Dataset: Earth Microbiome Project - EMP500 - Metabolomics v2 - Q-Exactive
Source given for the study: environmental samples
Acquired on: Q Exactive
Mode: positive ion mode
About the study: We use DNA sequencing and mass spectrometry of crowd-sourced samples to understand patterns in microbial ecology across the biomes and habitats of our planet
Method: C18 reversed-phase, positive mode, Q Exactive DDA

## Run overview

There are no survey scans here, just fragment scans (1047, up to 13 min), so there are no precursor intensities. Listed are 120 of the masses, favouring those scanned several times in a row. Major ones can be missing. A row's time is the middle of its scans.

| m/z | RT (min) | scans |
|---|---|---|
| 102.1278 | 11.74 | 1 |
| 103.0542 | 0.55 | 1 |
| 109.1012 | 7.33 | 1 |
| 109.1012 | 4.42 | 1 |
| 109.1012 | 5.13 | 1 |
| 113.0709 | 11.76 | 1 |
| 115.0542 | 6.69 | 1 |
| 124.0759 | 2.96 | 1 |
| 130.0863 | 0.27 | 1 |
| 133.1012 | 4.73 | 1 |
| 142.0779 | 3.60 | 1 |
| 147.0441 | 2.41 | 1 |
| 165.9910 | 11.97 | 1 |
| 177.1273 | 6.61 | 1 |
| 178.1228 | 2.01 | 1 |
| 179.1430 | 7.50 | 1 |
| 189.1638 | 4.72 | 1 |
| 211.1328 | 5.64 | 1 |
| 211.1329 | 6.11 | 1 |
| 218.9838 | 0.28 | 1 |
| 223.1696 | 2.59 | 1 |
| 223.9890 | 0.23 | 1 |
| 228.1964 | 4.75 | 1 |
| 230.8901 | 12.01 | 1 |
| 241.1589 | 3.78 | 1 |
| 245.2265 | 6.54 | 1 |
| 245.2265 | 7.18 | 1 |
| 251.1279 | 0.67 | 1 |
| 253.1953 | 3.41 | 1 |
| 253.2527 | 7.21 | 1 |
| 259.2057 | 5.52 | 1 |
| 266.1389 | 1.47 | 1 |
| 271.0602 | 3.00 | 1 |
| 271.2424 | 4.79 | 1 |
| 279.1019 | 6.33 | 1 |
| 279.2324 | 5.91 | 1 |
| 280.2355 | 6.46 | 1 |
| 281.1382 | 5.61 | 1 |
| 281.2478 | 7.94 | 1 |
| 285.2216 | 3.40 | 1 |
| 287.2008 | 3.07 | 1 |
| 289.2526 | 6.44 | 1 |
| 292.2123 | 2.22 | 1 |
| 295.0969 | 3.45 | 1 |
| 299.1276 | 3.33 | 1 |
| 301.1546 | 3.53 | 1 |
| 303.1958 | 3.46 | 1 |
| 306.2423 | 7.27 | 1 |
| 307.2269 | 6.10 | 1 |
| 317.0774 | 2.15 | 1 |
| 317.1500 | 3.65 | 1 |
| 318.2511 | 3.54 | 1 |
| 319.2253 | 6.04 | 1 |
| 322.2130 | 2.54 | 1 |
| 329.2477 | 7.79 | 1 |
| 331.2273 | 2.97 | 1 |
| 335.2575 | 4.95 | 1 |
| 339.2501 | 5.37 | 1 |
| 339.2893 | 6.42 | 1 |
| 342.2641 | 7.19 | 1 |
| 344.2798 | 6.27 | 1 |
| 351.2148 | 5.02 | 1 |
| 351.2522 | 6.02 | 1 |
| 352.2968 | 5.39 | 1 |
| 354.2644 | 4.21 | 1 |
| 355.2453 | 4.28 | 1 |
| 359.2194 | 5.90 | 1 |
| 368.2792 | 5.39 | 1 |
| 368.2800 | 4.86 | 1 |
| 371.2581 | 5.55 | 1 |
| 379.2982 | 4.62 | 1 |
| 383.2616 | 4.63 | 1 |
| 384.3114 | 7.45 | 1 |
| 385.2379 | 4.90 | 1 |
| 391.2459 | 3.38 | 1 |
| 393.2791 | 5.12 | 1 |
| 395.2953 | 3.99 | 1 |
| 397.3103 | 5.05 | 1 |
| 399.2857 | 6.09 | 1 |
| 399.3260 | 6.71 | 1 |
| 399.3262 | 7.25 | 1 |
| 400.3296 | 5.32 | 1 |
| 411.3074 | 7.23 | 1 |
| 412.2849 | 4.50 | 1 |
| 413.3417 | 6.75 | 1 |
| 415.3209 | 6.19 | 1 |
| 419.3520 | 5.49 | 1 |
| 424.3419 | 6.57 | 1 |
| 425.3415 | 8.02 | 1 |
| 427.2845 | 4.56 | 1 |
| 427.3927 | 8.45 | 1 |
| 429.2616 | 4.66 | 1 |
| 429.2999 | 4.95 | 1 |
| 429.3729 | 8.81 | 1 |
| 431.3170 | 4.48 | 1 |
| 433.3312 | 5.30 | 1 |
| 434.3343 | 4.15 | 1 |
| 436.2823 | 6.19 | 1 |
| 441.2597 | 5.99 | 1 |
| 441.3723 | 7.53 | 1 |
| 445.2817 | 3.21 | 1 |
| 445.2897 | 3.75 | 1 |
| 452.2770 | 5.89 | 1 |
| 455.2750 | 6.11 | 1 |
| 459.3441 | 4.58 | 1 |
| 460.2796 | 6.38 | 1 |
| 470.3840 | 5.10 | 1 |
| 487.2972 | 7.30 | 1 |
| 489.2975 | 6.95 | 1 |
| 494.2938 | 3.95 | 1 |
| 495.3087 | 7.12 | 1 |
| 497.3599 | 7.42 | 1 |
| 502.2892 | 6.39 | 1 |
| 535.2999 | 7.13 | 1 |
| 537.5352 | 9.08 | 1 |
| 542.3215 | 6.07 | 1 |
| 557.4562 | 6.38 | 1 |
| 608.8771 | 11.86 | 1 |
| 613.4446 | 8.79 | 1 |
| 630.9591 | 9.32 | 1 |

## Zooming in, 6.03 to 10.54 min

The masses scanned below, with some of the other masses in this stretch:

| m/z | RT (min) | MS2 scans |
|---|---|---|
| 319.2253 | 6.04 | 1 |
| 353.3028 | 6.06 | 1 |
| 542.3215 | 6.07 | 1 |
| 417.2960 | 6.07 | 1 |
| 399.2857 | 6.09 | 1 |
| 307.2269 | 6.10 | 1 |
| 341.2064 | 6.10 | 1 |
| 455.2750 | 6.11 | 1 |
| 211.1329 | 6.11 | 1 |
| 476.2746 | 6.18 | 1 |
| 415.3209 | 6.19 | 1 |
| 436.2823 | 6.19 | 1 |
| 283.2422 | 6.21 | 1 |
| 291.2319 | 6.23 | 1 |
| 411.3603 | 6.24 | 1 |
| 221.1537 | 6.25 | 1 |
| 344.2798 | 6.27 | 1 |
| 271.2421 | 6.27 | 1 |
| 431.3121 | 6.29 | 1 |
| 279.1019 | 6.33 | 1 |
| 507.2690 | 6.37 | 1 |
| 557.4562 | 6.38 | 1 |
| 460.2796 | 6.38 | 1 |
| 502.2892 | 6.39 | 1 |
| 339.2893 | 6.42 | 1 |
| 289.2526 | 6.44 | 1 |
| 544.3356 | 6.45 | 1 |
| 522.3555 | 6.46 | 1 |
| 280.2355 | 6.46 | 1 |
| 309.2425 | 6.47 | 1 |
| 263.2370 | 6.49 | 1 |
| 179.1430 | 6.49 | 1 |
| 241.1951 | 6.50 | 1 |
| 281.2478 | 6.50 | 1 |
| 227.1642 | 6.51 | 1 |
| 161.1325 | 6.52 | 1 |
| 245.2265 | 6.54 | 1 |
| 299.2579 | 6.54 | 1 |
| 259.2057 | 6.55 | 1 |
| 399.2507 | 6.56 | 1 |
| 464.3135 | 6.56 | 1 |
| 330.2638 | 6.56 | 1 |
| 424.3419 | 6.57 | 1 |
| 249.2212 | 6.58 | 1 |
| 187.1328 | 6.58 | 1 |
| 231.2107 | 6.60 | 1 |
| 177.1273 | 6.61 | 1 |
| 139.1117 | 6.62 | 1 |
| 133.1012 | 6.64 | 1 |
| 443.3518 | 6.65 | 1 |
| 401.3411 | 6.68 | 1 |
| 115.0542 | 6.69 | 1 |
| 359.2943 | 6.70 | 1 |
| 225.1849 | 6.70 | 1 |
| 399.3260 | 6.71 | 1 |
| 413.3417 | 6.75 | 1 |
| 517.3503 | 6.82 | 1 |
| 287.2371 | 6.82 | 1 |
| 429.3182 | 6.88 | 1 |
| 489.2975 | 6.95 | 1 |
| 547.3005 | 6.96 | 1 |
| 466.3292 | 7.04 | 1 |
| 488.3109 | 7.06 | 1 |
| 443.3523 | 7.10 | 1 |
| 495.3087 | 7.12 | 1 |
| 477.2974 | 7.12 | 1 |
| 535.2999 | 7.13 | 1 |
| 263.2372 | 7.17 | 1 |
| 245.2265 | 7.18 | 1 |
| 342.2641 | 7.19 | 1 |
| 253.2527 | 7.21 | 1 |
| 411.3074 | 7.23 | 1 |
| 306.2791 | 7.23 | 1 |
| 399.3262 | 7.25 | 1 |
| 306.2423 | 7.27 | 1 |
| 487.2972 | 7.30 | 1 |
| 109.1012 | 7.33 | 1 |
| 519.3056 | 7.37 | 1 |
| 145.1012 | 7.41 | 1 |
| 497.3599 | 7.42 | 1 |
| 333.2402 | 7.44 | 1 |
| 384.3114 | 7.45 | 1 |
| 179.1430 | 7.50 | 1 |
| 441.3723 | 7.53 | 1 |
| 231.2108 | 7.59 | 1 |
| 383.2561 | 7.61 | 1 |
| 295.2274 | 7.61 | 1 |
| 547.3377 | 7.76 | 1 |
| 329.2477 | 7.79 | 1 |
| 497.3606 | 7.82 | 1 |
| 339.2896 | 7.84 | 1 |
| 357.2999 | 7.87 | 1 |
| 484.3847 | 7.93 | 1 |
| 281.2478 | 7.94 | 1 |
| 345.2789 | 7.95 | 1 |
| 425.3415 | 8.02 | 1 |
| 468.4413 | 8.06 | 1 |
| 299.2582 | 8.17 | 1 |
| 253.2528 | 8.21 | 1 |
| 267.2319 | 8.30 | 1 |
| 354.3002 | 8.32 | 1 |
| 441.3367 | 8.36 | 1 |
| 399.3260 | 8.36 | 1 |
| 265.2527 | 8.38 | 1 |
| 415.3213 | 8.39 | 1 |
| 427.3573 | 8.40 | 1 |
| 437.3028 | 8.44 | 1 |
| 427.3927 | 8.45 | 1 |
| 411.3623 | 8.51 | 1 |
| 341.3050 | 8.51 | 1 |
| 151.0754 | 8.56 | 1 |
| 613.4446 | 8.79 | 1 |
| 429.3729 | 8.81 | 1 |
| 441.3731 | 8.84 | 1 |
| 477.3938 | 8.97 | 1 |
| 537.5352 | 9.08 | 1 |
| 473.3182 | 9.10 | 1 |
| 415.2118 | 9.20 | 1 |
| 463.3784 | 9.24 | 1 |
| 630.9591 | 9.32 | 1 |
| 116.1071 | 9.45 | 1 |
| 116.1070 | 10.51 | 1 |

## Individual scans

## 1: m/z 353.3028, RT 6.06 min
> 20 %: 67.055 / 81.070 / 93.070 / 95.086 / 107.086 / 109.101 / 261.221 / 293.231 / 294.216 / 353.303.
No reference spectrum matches. No confident formula. Small ions: 109.101 C8H13+, 107.086 C8H11+, 95.086 C7H11+, 93.070 C7H9+, 81.070 C6H9+, 67.055 C5H7+.

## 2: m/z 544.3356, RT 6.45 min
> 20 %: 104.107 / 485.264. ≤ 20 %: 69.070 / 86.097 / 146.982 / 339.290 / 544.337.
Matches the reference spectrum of LPC 18:1: C26H52NO7P, ion [M+Na]+. Compound class: lysophosphatidylcholine.
Fragment ions: 86.097 C5H12N+ | 104.107 C5H14NO+ | 146.982 C2H5NaO4P+ | 339.290 C21H39O3+ | 485.264 C23H43NaO7P+ loss of C3H9N | 544.337 precursor

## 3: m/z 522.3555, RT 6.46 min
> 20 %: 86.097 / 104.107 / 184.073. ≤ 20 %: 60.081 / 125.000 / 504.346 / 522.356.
Comes out with scan 2, and together they fit one molecule, C26H52NO7P, as [M+Na]+ there and [M+H]+ here. [M+H]+ of LPC 18:1, C26H52NO7P (rule-based lipid annotation).
Fragment ions: 60.081 C3H10N+ | 86.097 C5H12N+ | 104.107 C5H14NO+ | 125.000 C2H6O4P+ | 184.073 C5H15NO4P+ | 504.346 C26H51NO6P+ loss of H2O | 522.356 precursor

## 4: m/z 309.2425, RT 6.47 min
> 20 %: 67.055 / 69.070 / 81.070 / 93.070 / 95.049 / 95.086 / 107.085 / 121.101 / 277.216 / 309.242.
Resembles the [M+H]+ spectrum of FA 18:3;O (m/z 295.2268); the precursor differs by +CH2. That gives C19H32O3 ([M+H]+). Suggests one more CH2 (methylated form or homolog). The link is tentative.
Fragment ions: 67.055 C5H7+ | 69.070 C5H9+ | 81.070 C6H9+ | 93.070 C7H9+ | 95.049 C6H7O+ | 95.086 C7H11+ | 107.085 C8H11+ | 277.216 C18H29O2+ loss of CH4O | 309.242 precursor

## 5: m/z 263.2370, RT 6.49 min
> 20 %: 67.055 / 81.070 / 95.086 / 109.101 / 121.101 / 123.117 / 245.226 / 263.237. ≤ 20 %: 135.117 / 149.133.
The ion is C18H31O+. (p = 1.00). Class: Fatty Acyls.
Fragment ions: 67.055 C5H7+ | 81.070 C6H9+ | 95.086 C7H11+ | 109.101 C8H13+ | 123.117 C9H15+ | 149.133 C11H17+ | 245.226 C18H29+ loss of H2O | 263.237 precursor

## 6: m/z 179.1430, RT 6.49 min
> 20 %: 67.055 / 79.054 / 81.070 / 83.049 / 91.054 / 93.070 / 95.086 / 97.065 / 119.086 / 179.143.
The ion is C12H19O+. (p = 1.00).
Fragment ions: 67.055 C5H7+ | 79.054 C6H7+ | 81.070 C6H9+ loss of C6H10O | 83.049 C5H7O+ loss of C7H12 | 91.054 C7H7+ loss of C5H12O | 93.070 C7H9+ loss of C5H10O | 95.086 C7H11+ loss of C5H8O | 97.065 C6H9O+ loss of C6H10 | 119.086 C9H11+ loss of C3H8O | 179.143 precursor

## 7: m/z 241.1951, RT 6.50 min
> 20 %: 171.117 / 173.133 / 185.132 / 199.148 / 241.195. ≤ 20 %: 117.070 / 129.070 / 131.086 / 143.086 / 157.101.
The ion is C18H25+. (p = 0.99).
Fragment ions: 117.070 C9H9+ | 129.070 C10H9+ | 131.086 C10H11+ | 143.086 C11H11+ loss of C7H14 | 157.101 C12H13+ loss of C6H12 | 171.117 C13H15+ loss of C5H10 | 173.133 C13H17+ loss of C5H8 | 185.132 C14H17+ loss of C4H8 | 199.148 C15H19+ loss of C3H6 | 241.195 precursor

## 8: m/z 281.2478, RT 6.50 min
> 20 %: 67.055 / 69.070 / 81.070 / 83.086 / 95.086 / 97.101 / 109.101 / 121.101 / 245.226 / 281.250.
The ion is C18H33O2+. (p = 1.00). Class: Fatty Acyls.
Fragment ions: 67.055 C5H7+ | 69.070 C5H9+ | 81.070 C6H9+ | 83.086 C6H11+ | 95.086 C7H11+ | 97.101 C7H13+ | 109.101 C8H13+ | 245.226 C18H29+ loss of 2 H2O | 281.250 precursor

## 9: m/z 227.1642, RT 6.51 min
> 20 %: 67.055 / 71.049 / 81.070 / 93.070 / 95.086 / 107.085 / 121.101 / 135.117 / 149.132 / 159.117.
The ion is C13H23O3+. (p = 1.00). Class: Fatty Acyls.
Fragment ions: 67.055 C5H7+ | 71.049 C4H7O+ | 81.070 C6H9+ | 93.070 C7H9+ | 95.086 C7H11+ | 107.085 C8H11+ | 149.132 C11H17+ loss of C2H6O3 | 159.117 C12H15+

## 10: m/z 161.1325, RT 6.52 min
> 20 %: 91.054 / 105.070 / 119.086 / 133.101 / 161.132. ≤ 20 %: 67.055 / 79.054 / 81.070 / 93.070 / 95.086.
The ion is C12H17+. (p = 0.99).
Fragment ions: 67.055 C5H7+ loss of C7H10 | 79.054 C6H7+ loss of C6H10 | 81.070 C6H9+ loss of C6H8 | 91.054 C7H7+ loss of C5H10 | 93.070 C7H9+ loss of C5H8 | 95.086 C7H11+ loss of C5H6 | 105.070 C8H9+ loss of C4H8 | 119.086 C9H11+ loss of C3H6 | 161.132 precursor

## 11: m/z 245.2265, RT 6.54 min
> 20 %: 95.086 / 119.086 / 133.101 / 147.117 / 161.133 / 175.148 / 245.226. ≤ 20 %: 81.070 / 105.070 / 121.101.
The ion is C18H29+. (p = 1.00).
Fragment ions: 81.070 C6H9+ | 95.086 C7H11+ | 105.070 C8H9+ | 119.086 C9H11+ | 161.133 C12H17+ loss of C6H12 | 175.148 C13H19+ loss of C5H10 | 245.226 precursor

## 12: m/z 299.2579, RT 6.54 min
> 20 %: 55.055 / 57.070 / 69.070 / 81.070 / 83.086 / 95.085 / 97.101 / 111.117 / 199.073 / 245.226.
The ion is C18H35O3+. (p = 1.00).
Fragment ions: 55.055 C4H7+ | 57.070 C4H9+ | 69.070 C5H9+ | 81.070 C6H9+ | 83.086 C6H11+ | 95.085 C7H11+ | 97.101 C7H13+ | 111.117 C8H15+ | 245.226 C18H29+ loss of 3 H2O

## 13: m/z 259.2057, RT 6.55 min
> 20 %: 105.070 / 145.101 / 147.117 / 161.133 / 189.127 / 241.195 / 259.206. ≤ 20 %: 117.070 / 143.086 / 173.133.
The ion is C18H27O+. (p = 1.00). Class: Fatty Acyls.
Fragment ions: 105.070 C8H9+ | 117.070 C9H9+ | 143.086 C11H11+ | 145.101 C11H13+ | 161.133 C12H17+ loss of C6H10O | 173.133 C13H17+ loss of C5H10O | 189.127 C13H17O+ loss of C5H10 | 241.195 C18H25+ loss of H2O | 259.206 precursor

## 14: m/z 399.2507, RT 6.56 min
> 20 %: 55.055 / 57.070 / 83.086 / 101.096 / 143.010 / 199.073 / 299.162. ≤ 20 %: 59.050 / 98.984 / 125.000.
C18H39O7P, seen as [M+H]+; assigned to Tri(butoxyethyl)phosphate, CCCCOCCOP(=O)(OCCOCCCC)OCCOCCCC. (p = 0.97). Class: Organic phosphoric acids and derivatives.
Fragment ions: 55.055 C4H7+ | 57.070 C4H9+ (piece *CCCC) | 59.050 C3H7O+ | 83.086 C6H11+ | 98.984 H4O4P+ | 101.096 C6H13O+ (piece *CCOCCCC) | 125.000 C2H6O4P+ | 143.010 C2H8O5P+ | 199.073 C6H16O5P+ | 299.162 C12H28O6P+ (piece *OP(=O)(OCCOCCCC)OCCOCCCC)
Possible structures for C18H39O7P [M+H]+ (probability): Tri(butoxyethyl)phosphate, CCCCOCCOP(=O)(OCCOCCCC)OCCOCCCC (97%) | something else (3%)

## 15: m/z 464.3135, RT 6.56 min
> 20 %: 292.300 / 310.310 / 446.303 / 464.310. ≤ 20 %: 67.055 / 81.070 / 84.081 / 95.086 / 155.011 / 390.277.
C23H47NO6P+; most likely C23H46NO6P as [M+H]+. No structure assigned. (p = 0.97). Class: Glycerophospholipids.
Fragment ions: 67.055 C5H7+ | 81.070 C6H9+ | 84.081 C5H10N+ | 95.086 C7H11+ | 155.011 C3H8O5P+ | 292.300 C20H38N+ | 310.310 C20H40NO+ | 390.277 C20H41NO4P+ loss of C3H6O2 | 446.303 C23H45NO5P+ loss of H2O | 464.310 precursor
Possible structures for C23H46NO6P [M+H]+ (probability): CCCCCC=CCC=CCCCCCCCCNCCOP(=O)(O)OCC(O)CO (in silico) (13%) | something else (87%)

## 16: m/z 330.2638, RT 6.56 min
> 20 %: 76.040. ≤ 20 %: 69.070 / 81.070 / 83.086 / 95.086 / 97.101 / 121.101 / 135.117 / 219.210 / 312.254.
3-hydroxyhexadecanoyl glycine, C18H35NO4, [M+H]+, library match (level 2). SMILES CCCCCCCCCCCCCC(O)CC(=O)NCC(=O)O Chain isomers are possible.
Fragment ions: 69.070 C5H9+ | 76.040 C2H6NO2+ | 81.070 C6H9+ | 83.086 C6H11+ | 95.086 C7H11+ | 97.101 C7H13+ | 219.210 C16H27+ | 312.254 C18H34NO3+ loss of H2O

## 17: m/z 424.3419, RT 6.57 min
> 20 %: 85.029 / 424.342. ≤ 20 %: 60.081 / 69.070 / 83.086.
The ion is C25H46NO4+. (p = 1.00).
Fragment ions: 60.081 C3H10N+ | 69.070 C5H9+ | 83.086 C6H11+ | 85.029 C4H5O2+ | 424.342 precursor

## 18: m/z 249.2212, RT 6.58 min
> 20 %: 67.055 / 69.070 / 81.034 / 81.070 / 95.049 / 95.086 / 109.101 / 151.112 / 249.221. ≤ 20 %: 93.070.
The ion is C17H29O+. (p = 1.00).
Fragment ions: 67.055 C5H7+ | 69.070 C5H9+ | 81.034 C5H5O+ | 81.070 C6H9+ | 93.070 C7H9+ | 95.049 C6H7O+ | 95.086 C7H11+ | 109.101 C8H13+ | 151.112 C10H15O+ loss of C7H14 | 249.221 precursor

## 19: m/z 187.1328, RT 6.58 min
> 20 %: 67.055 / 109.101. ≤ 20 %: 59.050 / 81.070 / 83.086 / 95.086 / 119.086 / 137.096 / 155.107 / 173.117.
The ion is C10H19O3+. (p = 1.00).
Fragment ions: 59.050 C3H7O+ | 67.055 C5H7+ | 81.070 C6H9+ | 83.086 C6H11+ | 95.086 C7H11+ loss of C3H8O3 | 109.101 C8H13+ loss of C2H6O3 | 119.086 C9H11+ | 137.096 C9H13O+ | 155.107 C9H15O2+ loss of CH4O | 173.117 C9H17O3+ loss of CH2

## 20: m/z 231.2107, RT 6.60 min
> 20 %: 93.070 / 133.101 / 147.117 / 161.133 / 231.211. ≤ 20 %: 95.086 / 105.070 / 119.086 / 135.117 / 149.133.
The ion is C17H27+. (p = 1.00).
Fragment ions: 93.070 C7H9+ | 95.086 C7H11+ | 105.070 C8H9+ | 119.086 C9H11+ | 149.133 C11H17+ loss of C6H10 | 161.133 C12H17+ loss of C5H10 | 231.211 precursor

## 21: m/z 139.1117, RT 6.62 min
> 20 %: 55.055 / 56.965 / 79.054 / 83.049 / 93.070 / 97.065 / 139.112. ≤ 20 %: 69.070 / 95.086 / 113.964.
The ion is C9H15O+. (p = 1.00).
Fragment ions: 55.055 C4H7+ loss of C5H8O | 69.070 C5H9+ loss of C4H6O | 79.054 C6H7+ loss of C3H8O | 83.049 C5H7O+ loss of C4H8 | 93.070 C7H9+ loss of C2H6O | 95.086 C7H11+ loss of C2H4O | 97.065 C6H9O+ loss of C3H6 | 139.112 precursor

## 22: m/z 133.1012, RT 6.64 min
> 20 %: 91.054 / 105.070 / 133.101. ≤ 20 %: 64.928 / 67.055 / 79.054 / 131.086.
The ion is C10H13+. (p = 1.00).
Fragment ions: 67.055 C5H7+ loss of C5H6 | 79.054 C6H7+ loss of C4H6 | 91.054 C7H7+ loss of C3H6 | 105.070 C8H9+ loss of C2H4

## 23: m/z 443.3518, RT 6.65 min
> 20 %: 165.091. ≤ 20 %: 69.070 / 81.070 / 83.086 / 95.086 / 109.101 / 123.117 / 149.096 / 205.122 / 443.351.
The ion is C29H47O3+. (p = 1.00). Class: Prenol lipids.
Fragment ions: 69.070 C5H9+ | 81.070 C6H9+ | 83.086 C6H11+ | 95.086 C7H11+ | 109.101 C8H13+ | 123.117 C9H15+ | 149.096 C10H13O+ | 165.091 C10H13O2+ | 205.122 C13H17O2+ | 443.351 precursor

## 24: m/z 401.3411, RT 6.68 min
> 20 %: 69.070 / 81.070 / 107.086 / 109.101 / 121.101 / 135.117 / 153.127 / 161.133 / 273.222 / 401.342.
The ion is C27H45O2+. (p = 1.00).
Fragment ions: 69.070 C5H9+ | 81.070 C6H9+ | 107.086 C8H11+ | 109.101 C8H13+ | 153.127 C10H17O+ | 161.133 C12H17+ | 273.222 C19H29O+ | 401.342 precursor

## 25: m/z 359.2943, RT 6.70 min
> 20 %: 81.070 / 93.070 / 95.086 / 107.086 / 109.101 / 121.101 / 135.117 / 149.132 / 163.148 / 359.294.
Putatively Lithocholic acid (C24H40O3, [M+H-H2O]+): CC(CCC(=O)O)C1CCC2C3CCC4CC(O)CCC4(C)C3CCC12C.
Fragment ions: 81.070 C6H9+ | 93.070 C7H9+ | 95.086 C7H11+ | 107.086 C8H11+ | 109.101 C8H13+ | 149.132 C11H17+ | 163.148 C12H19+ | 359.294 precursor

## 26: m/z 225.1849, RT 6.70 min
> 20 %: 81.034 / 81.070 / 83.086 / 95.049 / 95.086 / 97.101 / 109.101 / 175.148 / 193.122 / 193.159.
The ion is C14H25O2+. (p = 0.98). Class: Fatty Acyls.
Fragment ions: 81.034 C5H5O+ | 81.070 C6H9+ | 83.086 C6H11+ | 95.049 C6H7O+ | 95.086 C7H11+ | 97.101 C7H13+ | 109.101 C8H13+ | 175.148 C13H19+ | 193.159 C13H21O+ loss of CH4O

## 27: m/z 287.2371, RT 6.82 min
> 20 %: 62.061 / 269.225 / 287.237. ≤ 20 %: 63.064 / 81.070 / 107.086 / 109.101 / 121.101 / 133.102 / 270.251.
The ion is C20H31O+.

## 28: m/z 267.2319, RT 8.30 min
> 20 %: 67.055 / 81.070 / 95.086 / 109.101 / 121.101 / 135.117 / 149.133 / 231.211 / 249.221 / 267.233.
The ion is C17H31O2+. (p = 1.00).
Fragment ions: 67.055 C5H7+ | 81.070 C6H9+ | 95.086 C7H11+ | 109.101 C8H13+ | 149.133 C11H17+ | 231.211 C17H27+ loss of 2 H2O | 249.221 C17H29O+ loss of H2O | 267.233 precursor

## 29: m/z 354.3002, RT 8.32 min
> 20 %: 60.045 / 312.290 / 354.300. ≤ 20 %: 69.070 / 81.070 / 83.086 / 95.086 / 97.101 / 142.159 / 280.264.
The ion is C21H40NO3+. (p = 1.00). Class: Fatty Acyls.
Fragment ions: 60.045 C2H6NO+ | 69.070 C5H9+ | 81.070 C6H9+ | 83.086 C6H11+ | 95.086 C7H11+ | 97.101 C7H13+ | 142.159 C9H20N+ | 280.264 C18H34NO+ loss of C3H6O2 | 312.290 C19H38NO2+ loss of C2H2O | 354.300 precursor

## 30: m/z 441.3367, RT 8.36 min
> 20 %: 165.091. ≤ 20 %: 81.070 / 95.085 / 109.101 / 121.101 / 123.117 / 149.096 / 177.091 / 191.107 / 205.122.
The ion is C29H45O3+. (p = 1.00). Class: Prenol lipids.
Fragment ions: 81.070 C6H9+ | 95.085 C7H11+ | 109.101 C8H13+ | 123.117 C9H15+ | 149.096 C10H13O+ | 165.091 C10H13O2+ | 177.091 C11H13O2+ | 191.107 C12H15O2+ | 205.122 C13H17O2+

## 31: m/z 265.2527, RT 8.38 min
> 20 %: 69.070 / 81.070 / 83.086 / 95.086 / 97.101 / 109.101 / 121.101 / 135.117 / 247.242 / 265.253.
Lipid FA 18:1 (C18H34O2, [M+H-H2O]+), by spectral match. Belongs to fatty acid.
Fragment ions: 69.070 C5H9+ | 81.070 C6H9+ | 83.086 C6H11+ | 95.086 C7H11+ | 97.101 C7H13+ | 109.101 C8H13+ | 247.242 C18H31+ loss of H2O | 265.253 precursor

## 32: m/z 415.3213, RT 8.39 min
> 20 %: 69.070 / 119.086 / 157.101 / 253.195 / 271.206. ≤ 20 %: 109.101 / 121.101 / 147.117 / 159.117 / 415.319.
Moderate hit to diosgenin, CC1CCC2(OC1)OC1CC3C4CC=C5CC(O)CCC5(C)C4CCC3(C)C1C2C; C27H42O3 as [M+H]+. The formula is firmer than the structure.
Fragment ions: 69.070 C5H9+ | 109.101 C8H13+ | 157.101 C12H13+ | 159.117 C12H15+ | 253.195 C19H25+ | 271.206 C19H27O+ | 415.319 precursor

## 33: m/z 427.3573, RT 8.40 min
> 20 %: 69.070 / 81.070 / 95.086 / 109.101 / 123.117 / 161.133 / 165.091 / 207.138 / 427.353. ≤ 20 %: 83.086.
The ion is C29H47O2+. (p = 1.00).
Fragment ions: 69.070 C5H9+ | 81.070 C6H9+ | 83.086 C6H11+ | 95.086 C7H11+ | 109.101 C8H13+ | 123.117 C9H15+ | 161.133 C12H17+ | 165.091 C10H13O2+ | 207.138 C13H19O2+ | 427.353 precursor

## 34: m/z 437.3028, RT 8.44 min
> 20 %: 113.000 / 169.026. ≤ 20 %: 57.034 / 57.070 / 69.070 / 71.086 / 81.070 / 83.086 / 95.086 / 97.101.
Comes out with scan 32, and together they fit one molecule, C27H42O3, as [M+H]+ there and [M+Na]+ here. Likely diosgenin, CC1CCC2(OC1)OC1CC3C4CC=C5CC(O)CCC5(C)C4CCC3(C)C1C2C or a close isomer (C27H42O3, [M+Na]+). Another ion of the same compound would help confirm this. (p = 0.73).
Fragment ions: 57.034 C3H5O+ | 57.070 C4H9+ | 69.070 C5H9+ | 71.086 C5H11+ | 81.070 C6H9+ | 83.086 C6H11+ | 95.086 C7H11+ | 97.101 C7H13+ | 169.026 C9H6NaO2+

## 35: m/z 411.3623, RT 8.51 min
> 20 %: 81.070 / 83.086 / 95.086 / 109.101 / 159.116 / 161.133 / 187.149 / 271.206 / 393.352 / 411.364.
The ion is C29H47O+. (p = 1.00). Class: Steroids and steroid derivatives.
Fragment ions: 81.070 C6H9+ | 83.086 C6H11+ | 95.086 C7H11+ | 109.101 C8H13+ | 159.116 C12H15+ | 161.133 C12H17+ | 187.149 C14H19+ | 271.206 C19H27O+ | 393.352 C29H45+ loss of H2O | 411.364 precursor
Possible structures for C29H46O [M+H]+ (probability): 22-Dehydroclerosterol, C=C(C)C(C=CC(C)C1CCC2C3CC=C4CC(O)CCC4(C)C3CCC12C)CC (13%) | C=C1CCC(O)CC1=CC=C1CCCC2(C)C1CCC2C(C)C=CC(CC)C(C)C (3%) | something else (84%)

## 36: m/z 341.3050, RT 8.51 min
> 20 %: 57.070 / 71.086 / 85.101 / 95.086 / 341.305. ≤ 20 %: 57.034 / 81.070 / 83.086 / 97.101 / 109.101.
The ion is C21H41O3+. (p = 1.00). Class: Glycerolipids.
Fragment ions: 57.034 C3H5O+ | 57.070 C4H9+ | 71.086 C5H11+ | 81.070 C6H9+ | 83.086 C6H11+ | 85.101 C6H13+ | 95.086 C7H11+ | 97.101 C7H13+ | 109.101 C8H13+ | 341.305 precursor

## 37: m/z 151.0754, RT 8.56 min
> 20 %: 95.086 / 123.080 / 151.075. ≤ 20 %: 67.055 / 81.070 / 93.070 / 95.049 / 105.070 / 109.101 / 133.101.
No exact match. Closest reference: 4-Methylcatechol, Cc1ccc(O)c(O)c1 ([M+H]+ 125.0597), shifted by +26.0157 (+C2H2). Likely C9H10O2, observed as [M+H]+. Probably C2H2 more (two carbons and a double bond); the site is not known. The scaffold is a hypothesis.
Fragment ions: 67.055 C5H7+ loss of C4H4O2 | 81.070 C6H9+ loss of C3H2O2 | 93.070 C7H9+ loss of C2H2O2 | 95.049 C6H7O+ loss of C3H4O | 95.086 C7H11+ loss of C2O2 | 105.070 C8H9+ loss of CH2O2 | 123.080 C8H11O+ loss of CO | 151.075 precursor

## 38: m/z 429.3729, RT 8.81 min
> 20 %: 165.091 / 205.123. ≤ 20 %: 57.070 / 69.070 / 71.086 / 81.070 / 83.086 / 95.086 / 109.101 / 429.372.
The ion is C29H49O2+. (p = 0.98). Class: Prenol lipids.
Fragment ions: 57.070 C4H9+ | 69.070 C5H9+ | 71.086 C5H11+ | 81.070 C6H9+ | 83.086 C6H11+ | 95.086 C7H11+ | 109.101 C8H13+ | 165.091 C10H13O2+ | 205.123 C13H17O2+ | 429.372 precursor
Possible structures for C29H48O2 [M+H]+ (probability): Cc1c(C)c2c(c(C)c1O)CCC(C)(C=CCC(C)CCCC(C)CCCC(C)C)O2 (26%) | something else (74%)

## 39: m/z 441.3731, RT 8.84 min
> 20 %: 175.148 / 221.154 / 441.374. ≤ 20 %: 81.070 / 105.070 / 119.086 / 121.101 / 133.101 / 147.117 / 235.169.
The ion is C30H49O2+. (p = 1.00). Class: Prenol lipids.
Fragment ions: 81.070 C6H9+ | 105.070 C8H9+ | 119.086 C9H11+ | 175.148 C13H19+ | 221.154 C14H21O2+ | 235.169 C15H23O2+ | 441.374 precursor

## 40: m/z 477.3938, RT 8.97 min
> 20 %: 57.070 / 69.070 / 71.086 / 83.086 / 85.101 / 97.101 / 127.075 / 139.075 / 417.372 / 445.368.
The ion is C30H53O4+. (p = 0.98).
Fragment ions: 57.070 C4H9+ | 69.070 C5H9+ | 71.086 C5H11+ | 83.086 C6H11+ | 85.101 C6H13+ | 97.101 C7H13+ | 127.075 C7H11O2+ | 139.075 C8H11O2+ | 417.372 C28H49O2+ loss of C2H4O2 | 445.368 C29H49O3+ loss of CH4O

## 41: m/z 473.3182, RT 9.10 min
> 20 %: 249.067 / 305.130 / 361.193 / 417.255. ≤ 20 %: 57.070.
C29H46O3P+; most likely C29H45O3P as [M+H]+. No structure assigned. (p = 0.92). Class: Benzene and substituted derivatives.
Fragment ions: 57.070 C4H9+ | 249.067 C13H14O3P+ | 305.130 C17H22O3P+ | 361.193 C21H30O3P+ | 417.255 C25H38O3P+ loss of C4H8
Possible structures for C29H45O3P [M+H]+ (probability): CC(C)(C)c1ccc(OP(C)(=O)Oc2ccc(C(C)(C)C)cc2C(C)(C)C)c(C(C)(C)C)c1 (25%) | bis(2,4-ditert-butylphenyl) methyl phosphite, COP(Oc1ccc(C(C)(C)C)cc1C(C)(C)C)Oc1ccc(C(C)(C)C)cc1C(C)(C)C (14%) | Cc1cc(C(C)(C)C)c(OP(O)Oc2ccc(C(C)(C)C)cc2C(C)(C)C)c(C(C)(C)C)c1 (11%) | something else (50%)

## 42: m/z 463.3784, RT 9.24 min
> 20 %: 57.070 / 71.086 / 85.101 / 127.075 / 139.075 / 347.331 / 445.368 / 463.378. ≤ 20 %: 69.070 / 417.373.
The ion is C29H51O4+. (p = 0.98).
Fragment ions: 57.070 C4H9+ | 69.070 C5H9+ | 71.086 C5H11+ | 85.101 C6H13+ | 127.075 C7H11O2+ | 139.075 C8H11O2+ | 347.331 C24H43O+ | 417.373 C28H49O2+ loss of CH2O2 | 445.368 C29H49O3+ loss of H2O | 463.378 precursor

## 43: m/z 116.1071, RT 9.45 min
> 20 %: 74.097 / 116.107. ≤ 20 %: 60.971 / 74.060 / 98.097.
The ion is C6H14NO+. (p = 1.00).
Fragment ions: 74.060 C3H8NO+ loss of C3H6 | 74.097 C4H12N+ loss of C2H2O | 98.097 C6H12N+ loss of H2O | 116.107 precursor

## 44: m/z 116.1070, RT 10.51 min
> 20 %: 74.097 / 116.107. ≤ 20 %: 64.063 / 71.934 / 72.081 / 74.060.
The ion is C6H14NO+. (p = 1.00).
Fragment ions: 72.081 C4H10N+ loss of C2H4O | 74.060 C3H8NO+ loss of C3H6 | 74.097 C4H12N+ loss of C2H2O | 116.107 precursor

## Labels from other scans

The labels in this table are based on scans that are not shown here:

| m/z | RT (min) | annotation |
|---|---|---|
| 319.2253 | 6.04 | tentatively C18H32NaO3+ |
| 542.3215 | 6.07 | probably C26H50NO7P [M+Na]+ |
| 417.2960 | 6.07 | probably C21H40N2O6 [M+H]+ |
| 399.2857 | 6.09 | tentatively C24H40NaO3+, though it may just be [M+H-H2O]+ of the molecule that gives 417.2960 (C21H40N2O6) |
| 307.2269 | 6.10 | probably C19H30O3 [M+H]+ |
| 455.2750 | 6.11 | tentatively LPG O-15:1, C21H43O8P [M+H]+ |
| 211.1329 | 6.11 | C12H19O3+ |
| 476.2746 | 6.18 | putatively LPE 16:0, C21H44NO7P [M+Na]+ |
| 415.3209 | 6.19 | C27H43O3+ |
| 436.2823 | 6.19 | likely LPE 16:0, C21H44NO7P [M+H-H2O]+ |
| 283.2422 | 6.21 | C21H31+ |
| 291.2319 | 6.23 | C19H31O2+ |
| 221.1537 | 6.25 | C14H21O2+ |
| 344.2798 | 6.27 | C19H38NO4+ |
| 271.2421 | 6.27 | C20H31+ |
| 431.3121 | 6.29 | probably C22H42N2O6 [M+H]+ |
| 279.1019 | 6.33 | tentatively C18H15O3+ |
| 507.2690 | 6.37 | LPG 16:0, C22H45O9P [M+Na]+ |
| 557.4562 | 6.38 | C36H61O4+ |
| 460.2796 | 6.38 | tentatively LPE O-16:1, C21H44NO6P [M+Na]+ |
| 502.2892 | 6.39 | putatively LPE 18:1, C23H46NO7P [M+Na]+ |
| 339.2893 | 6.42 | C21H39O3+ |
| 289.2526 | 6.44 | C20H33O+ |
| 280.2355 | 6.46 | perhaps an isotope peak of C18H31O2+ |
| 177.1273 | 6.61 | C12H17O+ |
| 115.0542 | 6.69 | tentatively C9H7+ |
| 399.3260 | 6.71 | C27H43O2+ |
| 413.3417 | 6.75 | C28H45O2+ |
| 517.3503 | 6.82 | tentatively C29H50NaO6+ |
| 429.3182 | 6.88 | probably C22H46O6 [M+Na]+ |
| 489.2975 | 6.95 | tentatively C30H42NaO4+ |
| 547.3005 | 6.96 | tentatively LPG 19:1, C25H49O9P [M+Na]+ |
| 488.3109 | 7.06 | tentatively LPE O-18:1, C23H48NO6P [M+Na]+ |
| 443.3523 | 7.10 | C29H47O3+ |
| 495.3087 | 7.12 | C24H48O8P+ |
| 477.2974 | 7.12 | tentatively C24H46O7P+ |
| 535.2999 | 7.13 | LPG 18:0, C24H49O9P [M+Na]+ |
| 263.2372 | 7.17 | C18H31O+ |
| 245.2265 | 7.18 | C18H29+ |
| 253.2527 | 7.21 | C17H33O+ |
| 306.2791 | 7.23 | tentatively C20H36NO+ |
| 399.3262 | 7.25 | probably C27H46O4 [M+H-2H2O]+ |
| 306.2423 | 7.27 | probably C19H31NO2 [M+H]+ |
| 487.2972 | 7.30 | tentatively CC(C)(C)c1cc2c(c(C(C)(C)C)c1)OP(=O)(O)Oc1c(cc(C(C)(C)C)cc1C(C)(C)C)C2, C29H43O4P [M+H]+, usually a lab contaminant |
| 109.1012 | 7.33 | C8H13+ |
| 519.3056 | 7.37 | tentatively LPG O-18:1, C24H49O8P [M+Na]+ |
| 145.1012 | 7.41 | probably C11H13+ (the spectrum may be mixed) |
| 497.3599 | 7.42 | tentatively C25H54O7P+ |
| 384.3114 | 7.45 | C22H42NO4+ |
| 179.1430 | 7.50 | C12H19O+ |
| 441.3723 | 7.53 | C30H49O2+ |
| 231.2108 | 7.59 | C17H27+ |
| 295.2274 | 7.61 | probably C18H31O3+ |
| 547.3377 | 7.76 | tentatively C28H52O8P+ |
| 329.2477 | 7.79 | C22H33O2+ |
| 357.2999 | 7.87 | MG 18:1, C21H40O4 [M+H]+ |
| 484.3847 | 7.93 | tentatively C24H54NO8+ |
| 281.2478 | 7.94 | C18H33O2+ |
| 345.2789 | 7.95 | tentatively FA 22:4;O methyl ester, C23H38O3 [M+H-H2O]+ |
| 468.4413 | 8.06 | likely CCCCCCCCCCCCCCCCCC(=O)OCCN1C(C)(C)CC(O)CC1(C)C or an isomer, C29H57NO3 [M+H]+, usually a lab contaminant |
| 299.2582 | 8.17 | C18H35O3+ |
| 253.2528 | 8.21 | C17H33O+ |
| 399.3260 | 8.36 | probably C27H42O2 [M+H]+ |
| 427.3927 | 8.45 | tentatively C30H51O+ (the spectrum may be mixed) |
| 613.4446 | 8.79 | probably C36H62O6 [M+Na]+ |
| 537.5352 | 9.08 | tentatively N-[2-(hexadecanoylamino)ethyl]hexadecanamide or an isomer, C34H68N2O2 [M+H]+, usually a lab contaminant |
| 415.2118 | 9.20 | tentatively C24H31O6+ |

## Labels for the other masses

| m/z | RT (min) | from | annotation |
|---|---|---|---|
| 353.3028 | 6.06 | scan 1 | unlabelled |
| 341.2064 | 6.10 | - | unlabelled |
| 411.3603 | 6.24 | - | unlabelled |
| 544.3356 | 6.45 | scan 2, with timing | probably [M+Na]+ of the molecule that gives 522.3555 (LPC 18:1) |
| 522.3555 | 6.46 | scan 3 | LPC 18:1, C26H52NO7P [M+H]+ |
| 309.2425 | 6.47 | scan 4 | probably C19H32O3 [M+H]+ |
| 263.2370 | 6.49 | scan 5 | C18H31O+ |
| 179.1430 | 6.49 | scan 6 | C12H19O+ |
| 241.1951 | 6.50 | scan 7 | C18H25+ |
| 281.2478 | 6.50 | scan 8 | C18H33O2+ |
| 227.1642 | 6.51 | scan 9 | C13H23O3+ |
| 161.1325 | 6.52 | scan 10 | C12H17+ |
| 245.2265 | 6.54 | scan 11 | C18H29+ |
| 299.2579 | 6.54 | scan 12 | C18H35O3+ |
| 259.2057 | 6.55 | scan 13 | C18H27O+ |
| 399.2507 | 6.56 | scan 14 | Tri(butoxyethyl)phosphate, C18H39O7P [M+H]+, usually a lab contaminant |
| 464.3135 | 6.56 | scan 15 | probably C23H46NO6P [M+H]+ |
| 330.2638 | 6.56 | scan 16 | putatively 3-hydroxyhexadecanoyl glycine or an isomer, C18H35NO4 [M+H]+ |
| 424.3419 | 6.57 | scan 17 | C25H46NO4+ |
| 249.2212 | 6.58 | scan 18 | C17H29O+ |
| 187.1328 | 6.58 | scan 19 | C10H19O3+ |
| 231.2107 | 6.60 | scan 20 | C17H27+ |
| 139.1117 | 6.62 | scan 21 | C9H15O+ |
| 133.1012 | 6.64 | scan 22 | C10H13+ |
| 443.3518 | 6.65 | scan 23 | C29H47O3+ |
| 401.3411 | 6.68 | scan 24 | C27H45O2+ |
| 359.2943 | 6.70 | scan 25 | putatively Lithocholic acid, C24H40O3 [M+H-H2O]+ |
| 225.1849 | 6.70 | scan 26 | C14H25O2+ |
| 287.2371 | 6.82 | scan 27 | probably C20H31O+ |
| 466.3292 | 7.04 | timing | probably [M+H]+ of the molecule that gives 488.3109 (tentatively LPE O-18:1) |
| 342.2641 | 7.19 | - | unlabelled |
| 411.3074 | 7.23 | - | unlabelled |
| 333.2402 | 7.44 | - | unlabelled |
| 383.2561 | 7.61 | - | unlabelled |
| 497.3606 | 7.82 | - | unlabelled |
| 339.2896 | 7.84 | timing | probably [M+H-H2O]+ of the molecule that gives 357.2999 (MG 18:1) |
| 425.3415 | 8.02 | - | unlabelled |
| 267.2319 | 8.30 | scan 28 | C17H31O2+ |
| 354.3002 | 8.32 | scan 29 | C21H40NO3+ |
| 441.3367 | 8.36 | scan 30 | C29H45O3+ |
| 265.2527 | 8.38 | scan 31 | putatively FA 18:1, C18H34O2 [M+H-H2O]+ |
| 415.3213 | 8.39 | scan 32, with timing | probably [M+H]+ of the molecule that gives 437.3028 (likely diosgenin or an isomer) |
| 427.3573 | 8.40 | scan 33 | C29H47O2+ |
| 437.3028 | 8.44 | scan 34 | likely diosgenin or an isomer, C27H42O3 [M+Na]+ |
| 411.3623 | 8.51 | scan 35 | C29H47O+ |
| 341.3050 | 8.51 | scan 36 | C21H41O3+ |
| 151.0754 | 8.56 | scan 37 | probably C9H10O2 [M+H]+ |
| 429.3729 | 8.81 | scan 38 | C29H49O2+ |
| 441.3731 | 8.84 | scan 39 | C30H49O2+ |
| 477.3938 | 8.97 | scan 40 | C30H53O4+ |
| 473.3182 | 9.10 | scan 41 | probably C29H45O3P [M+H]+ |
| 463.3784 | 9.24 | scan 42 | C29H51O4+ |
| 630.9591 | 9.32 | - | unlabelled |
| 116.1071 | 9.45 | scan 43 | C6H14NO+ |
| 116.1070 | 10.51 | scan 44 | C6H14NO+ |

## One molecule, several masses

- At 6.46 min, 2 masses probably come from one molecule, LPC 18:1 (C26H52NO7P): 522.3555 [M+H]+ and 544.3356 [M+Na]+.
- At 7.06 min, 2 masses probably come from one molecule, tentatively LPE O-18:1 (C23H48NO6P): 488.3109 [M+Na]+ and 466.3292 [M+H]+.
- At 7.87 min, 2 masses probably come from one molecule, MG 18:1 (C21H40O4): 357.2999 [M+H]+ and 339.2896 [M+H-H2O]+.
- At 8.44 min, 2 masses probably come from one molecule, likely diosgenin or an isomer (C27H42O3): 437.3028 [M+Na]+ and 415.3213 [M+H]+.